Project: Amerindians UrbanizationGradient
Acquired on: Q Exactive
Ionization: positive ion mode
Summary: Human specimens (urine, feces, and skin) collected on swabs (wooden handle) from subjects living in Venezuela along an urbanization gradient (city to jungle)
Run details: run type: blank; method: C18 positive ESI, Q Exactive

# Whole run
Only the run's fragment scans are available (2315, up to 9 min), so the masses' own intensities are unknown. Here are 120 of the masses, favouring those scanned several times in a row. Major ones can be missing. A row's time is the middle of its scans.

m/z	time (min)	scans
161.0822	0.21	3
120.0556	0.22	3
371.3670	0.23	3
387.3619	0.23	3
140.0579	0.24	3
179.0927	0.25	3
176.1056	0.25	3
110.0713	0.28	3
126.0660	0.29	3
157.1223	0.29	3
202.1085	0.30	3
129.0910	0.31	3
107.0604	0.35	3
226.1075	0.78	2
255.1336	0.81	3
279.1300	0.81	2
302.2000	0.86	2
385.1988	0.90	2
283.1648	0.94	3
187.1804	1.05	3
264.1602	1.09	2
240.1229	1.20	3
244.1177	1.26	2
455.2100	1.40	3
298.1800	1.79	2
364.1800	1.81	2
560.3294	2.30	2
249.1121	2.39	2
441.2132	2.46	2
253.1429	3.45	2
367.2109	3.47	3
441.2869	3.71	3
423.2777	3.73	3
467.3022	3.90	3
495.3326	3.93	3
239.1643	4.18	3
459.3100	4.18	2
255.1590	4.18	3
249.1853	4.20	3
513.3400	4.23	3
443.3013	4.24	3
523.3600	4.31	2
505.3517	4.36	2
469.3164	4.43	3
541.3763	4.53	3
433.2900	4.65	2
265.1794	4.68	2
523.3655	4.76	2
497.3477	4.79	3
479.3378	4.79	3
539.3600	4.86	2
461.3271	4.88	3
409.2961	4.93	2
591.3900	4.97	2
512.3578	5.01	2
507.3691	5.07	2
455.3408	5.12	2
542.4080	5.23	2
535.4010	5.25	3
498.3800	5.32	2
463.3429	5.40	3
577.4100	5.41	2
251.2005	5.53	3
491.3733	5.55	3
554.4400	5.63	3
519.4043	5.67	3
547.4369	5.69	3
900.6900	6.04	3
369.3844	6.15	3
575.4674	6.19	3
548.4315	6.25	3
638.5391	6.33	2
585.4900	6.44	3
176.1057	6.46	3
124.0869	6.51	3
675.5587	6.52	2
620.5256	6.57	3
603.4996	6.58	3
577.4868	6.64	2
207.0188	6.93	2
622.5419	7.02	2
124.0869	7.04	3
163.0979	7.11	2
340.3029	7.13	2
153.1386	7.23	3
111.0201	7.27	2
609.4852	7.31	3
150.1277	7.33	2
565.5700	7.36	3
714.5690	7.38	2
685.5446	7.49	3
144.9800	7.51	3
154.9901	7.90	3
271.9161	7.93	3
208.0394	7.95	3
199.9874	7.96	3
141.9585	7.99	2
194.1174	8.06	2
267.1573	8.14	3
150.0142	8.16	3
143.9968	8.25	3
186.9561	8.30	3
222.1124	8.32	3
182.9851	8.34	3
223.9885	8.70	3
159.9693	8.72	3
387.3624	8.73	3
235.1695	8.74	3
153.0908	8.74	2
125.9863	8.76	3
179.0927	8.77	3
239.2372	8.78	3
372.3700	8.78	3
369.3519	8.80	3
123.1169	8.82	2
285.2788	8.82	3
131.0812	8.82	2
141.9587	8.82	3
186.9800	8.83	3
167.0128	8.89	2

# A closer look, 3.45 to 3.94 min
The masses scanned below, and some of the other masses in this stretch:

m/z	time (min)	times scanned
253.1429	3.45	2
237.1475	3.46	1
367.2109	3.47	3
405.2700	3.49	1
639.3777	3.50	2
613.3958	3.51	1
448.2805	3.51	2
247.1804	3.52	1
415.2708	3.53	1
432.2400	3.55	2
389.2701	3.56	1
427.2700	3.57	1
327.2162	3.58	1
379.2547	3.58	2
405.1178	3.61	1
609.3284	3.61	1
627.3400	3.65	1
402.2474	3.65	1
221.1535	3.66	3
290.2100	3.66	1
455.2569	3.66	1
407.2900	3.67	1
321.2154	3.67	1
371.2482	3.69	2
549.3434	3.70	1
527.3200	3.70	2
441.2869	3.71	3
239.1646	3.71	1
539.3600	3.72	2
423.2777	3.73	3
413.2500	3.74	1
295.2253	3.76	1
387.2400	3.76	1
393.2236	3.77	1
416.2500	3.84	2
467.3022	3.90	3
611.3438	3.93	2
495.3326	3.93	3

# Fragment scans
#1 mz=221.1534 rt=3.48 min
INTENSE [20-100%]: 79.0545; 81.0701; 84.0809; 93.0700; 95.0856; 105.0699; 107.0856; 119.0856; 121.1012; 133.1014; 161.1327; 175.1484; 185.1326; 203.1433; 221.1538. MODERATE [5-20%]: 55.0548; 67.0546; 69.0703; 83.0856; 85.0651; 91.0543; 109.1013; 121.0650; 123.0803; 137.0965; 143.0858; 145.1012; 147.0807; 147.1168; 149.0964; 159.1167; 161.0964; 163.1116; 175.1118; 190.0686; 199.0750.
Precursor loses H2O to 203.1433, 2 H2O to 185.1326, CH2O2 to 175.1484, C2H4O2 to 161.1327. Small ions: 161.1327 C12H17+, 119.0856 C9H11+, 105.0699 C8H9+, 93.0700 C7H9+, 81.0701 C6H9+. No formula scored well. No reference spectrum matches.

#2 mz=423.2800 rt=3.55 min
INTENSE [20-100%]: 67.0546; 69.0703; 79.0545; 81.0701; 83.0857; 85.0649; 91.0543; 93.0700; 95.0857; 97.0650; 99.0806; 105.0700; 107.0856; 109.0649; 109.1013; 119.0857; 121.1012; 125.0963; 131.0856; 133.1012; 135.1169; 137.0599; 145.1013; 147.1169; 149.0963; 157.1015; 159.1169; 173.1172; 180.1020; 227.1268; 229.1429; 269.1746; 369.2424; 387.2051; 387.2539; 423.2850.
Small ions: 109.1013 C8H13+, 107.0856 C8H11+, 95.0857 C7H11+, 93.0700 C7H9+, 81.0701 C6H9+. No formula scored well. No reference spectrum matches.

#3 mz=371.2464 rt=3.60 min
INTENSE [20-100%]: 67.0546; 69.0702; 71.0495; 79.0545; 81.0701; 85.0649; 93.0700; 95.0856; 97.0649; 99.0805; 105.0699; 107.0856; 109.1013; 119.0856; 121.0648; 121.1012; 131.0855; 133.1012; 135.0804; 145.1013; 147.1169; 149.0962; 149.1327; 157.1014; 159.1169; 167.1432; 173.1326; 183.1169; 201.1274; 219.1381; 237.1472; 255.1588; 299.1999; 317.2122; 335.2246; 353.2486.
Precursor loses 2 H2O to 335.2246. Small ions: 173.1326 C13H17+, 107.0856 C8H11+, 95.0856 C7H11+, 93.0700 C7H9+, 81.0701 C6H9+. No formula scored well. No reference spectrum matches.

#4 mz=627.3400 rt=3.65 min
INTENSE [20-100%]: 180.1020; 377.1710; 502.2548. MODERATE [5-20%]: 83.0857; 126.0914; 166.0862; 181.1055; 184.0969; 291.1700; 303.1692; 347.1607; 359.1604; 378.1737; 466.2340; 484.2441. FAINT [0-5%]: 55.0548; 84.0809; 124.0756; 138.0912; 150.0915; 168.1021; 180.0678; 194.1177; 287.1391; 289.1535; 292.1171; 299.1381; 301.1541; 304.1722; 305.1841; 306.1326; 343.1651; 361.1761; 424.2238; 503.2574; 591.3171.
Ion C33H47N4O8+, likely [M+H]+ of C33H46N4O8; structure open. Confidence 0.97. Likely class: Tetrapyrroles and derivatives.

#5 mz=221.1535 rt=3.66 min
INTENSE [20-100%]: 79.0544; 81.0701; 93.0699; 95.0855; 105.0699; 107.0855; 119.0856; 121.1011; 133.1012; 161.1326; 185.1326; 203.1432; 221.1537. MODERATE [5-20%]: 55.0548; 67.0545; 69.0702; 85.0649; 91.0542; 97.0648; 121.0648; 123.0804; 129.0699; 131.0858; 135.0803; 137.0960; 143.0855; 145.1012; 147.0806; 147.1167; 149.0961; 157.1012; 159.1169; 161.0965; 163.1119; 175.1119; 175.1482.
Level 3: related to the [M+H-H2O]+ ion of Walleminone, C=C1CC(O)C(O)C(C)C(=O)CC2C1CC2(C)C, with -CH2 (-14.0157 Da). Ion formula C14H21O2+. The link is tentative.

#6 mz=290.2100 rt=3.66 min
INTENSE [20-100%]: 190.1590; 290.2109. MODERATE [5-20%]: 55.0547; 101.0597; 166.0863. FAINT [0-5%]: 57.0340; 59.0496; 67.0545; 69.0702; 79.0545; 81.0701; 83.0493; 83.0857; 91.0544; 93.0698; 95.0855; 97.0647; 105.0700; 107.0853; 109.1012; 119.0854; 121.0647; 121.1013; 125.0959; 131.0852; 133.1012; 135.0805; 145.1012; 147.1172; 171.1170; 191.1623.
Tentative composition C18H28NO2+. Confidence 0.79.

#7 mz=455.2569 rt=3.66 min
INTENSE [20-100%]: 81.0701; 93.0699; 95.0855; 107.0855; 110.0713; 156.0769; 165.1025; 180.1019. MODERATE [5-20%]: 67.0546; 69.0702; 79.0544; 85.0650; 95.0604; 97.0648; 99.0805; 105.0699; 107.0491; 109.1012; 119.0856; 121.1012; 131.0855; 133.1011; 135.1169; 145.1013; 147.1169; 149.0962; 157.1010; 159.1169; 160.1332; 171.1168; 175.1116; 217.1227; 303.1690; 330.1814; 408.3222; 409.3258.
Small ions: 107.0855 C8H11+, 95.0855 C7H11+, 93.0699 C7H9+, 81.0701 C6H9+, 69.0702 C5H9+. No formula scored well. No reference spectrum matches.

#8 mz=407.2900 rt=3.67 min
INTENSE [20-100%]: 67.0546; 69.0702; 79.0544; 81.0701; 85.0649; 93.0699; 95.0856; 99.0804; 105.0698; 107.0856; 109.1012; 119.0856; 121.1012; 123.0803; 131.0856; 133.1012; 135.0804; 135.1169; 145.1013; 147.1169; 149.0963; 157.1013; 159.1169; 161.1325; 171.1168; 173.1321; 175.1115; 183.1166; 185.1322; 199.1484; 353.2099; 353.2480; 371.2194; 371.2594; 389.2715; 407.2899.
Small ions: 145.1013 C11H13+, 107.0856 C8H11+, 95.0856 C7H11+, 93.0699 C7H9+, 81.0701 C6H9+. No formula scored well. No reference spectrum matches.

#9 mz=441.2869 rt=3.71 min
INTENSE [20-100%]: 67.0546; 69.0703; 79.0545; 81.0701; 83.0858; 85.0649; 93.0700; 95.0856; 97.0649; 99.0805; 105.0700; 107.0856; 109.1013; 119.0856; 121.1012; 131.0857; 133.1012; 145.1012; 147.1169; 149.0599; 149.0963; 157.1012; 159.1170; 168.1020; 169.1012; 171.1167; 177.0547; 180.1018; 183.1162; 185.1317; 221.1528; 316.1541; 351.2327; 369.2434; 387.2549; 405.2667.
Best formula C24H40O7 as [M+H]+; not identified further.

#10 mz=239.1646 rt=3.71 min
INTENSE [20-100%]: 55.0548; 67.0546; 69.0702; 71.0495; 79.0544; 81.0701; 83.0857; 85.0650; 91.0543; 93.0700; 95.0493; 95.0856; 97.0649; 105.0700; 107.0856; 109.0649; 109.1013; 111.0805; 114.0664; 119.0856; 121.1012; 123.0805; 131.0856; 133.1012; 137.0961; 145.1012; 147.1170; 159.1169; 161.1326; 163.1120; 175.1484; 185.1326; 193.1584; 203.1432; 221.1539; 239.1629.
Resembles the [M+H-2H2O]+ spectrum of FA 18:2;O3 (m/z 293.2111); the precursor differs by -C4H6. That gives C14H23O3+. The link is tentative.

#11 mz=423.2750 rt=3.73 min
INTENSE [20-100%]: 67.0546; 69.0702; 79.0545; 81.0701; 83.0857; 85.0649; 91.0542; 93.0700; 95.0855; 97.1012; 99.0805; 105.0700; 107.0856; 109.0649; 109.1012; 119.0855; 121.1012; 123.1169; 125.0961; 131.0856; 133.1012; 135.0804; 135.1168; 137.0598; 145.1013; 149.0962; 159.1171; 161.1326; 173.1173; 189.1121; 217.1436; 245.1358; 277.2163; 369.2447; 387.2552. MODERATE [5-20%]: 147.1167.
Comes out with scan 9, and the two masses fit one molecule, C24H40O7, as [M+H]+ there and [M+H-H2O]+ here. That would make the ion C24H39O6+.

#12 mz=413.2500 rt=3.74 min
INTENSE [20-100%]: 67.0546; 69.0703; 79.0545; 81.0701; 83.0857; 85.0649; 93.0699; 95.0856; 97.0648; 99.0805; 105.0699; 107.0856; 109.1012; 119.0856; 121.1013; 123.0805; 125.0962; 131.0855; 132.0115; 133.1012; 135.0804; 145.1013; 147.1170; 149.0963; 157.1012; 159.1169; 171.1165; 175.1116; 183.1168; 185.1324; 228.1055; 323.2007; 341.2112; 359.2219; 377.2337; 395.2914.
Tentative composition C20H38NaO7+. This ion alone may not settle the call. Confidence 0.71.

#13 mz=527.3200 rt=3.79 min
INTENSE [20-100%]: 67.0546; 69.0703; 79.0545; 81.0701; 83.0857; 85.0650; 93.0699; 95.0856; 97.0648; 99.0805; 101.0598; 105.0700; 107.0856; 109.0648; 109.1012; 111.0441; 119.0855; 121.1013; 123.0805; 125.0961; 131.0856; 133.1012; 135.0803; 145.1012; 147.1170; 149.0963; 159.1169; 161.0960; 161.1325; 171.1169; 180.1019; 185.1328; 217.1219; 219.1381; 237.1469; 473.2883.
Precursor loses 3 H2O to 473.2883. Small ions: 119.0855 C9H11+, 107.0856 C8H11+, 95.0856 C7H11+, 93.0699 C7H9+, 81.0701 C6H9+. No formula scored well. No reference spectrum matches.

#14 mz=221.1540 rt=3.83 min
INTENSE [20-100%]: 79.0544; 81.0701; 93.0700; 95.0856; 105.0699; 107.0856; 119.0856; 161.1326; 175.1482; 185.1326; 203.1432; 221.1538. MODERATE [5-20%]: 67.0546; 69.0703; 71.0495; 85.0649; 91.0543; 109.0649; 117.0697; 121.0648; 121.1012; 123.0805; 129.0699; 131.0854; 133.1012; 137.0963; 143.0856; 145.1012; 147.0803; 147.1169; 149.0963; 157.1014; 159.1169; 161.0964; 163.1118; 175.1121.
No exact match. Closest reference: Walleminone, C=C1CC(O)C(O)C(C)C(=O)CC2C1CC2(C)C ([M+H-H2O]+ 235.1693), shifted by -14.0157 (-CH2). Ion formula C14H21O2+. The formula is firmer than the structure.

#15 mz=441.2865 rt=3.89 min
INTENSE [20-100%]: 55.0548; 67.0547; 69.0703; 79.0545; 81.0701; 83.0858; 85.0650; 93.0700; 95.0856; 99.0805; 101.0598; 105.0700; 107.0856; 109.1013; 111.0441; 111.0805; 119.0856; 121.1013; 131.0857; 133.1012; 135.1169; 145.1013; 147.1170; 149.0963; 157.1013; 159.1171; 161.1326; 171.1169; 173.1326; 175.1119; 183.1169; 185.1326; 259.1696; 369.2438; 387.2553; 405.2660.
Best formula C24H40O7 as [M+H]+; not identified further.

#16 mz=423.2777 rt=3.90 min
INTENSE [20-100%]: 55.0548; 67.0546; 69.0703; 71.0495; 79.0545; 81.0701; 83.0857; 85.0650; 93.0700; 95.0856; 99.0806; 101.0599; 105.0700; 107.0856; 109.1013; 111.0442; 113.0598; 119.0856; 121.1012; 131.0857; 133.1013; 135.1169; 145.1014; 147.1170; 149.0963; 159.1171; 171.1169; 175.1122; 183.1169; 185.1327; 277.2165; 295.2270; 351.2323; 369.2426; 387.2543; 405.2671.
Appears at about the same time as scan 9, and the two masses fit one molecule, C24H40O7, as [M+H]+ there and [M+H-H2O]+ here. That would make the ion C24H39O6+.

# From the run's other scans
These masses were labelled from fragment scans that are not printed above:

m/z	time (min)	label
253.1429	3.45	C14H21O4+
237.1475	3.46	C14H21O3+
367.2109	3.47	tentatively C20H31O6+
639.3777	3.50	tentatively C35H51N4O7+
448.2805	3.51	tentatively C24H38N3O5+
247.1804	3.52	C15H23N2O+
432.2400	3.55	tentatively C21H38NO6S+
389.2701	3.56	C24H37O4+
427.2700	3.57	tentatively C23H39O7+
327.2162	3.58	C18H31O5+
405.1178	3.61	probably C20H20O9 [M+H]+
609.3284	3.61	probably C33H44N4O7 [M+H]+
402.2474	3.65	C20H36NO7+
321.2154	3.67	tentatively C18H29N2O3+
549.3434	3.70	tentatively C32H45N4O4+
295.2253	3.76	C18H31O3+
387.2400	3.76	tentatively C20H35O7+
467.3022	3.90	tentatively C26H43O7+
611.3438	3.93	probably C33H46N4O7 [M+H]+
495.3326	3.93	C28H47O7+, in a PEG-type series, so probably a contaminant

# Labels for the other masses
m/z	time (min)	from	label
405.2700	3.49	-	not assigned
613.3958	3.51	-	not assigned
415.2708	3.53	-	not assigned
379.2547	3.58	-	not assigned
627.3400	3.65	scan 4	probably C33H46N4O8 [M+H]+
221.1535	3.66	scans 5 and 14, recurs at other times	C14H21O2+ (perhaps background, or a peak's tail)
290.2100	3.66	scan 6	tentatively C18H28NO2+
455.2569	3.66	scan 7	not assigned
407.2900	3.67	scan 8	not assigned
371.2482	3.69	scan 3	not assigned
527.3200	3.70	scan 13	not assigned
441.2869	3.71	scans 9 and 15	probably C24H40O7 [M+H]+
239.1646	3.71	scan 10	C14H23O3+
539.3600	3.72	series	likely an ethoxylated polymer, in a series 44.026 Da apart in neutral mass
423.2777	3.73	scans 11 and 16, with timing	probably [M+H-H2O]+ of the molecule that gives 441.2869 (C24H40O7)
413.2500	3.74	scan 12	tentatively C20H38NaO7+
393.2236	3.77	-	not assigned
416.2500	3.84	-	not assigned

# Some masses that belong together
- At 3.71 min, 2 masses probably come from one molecule, C24H40O7: 441.2869 [M+H]+ and 423.2777 [M+H-H2O]+.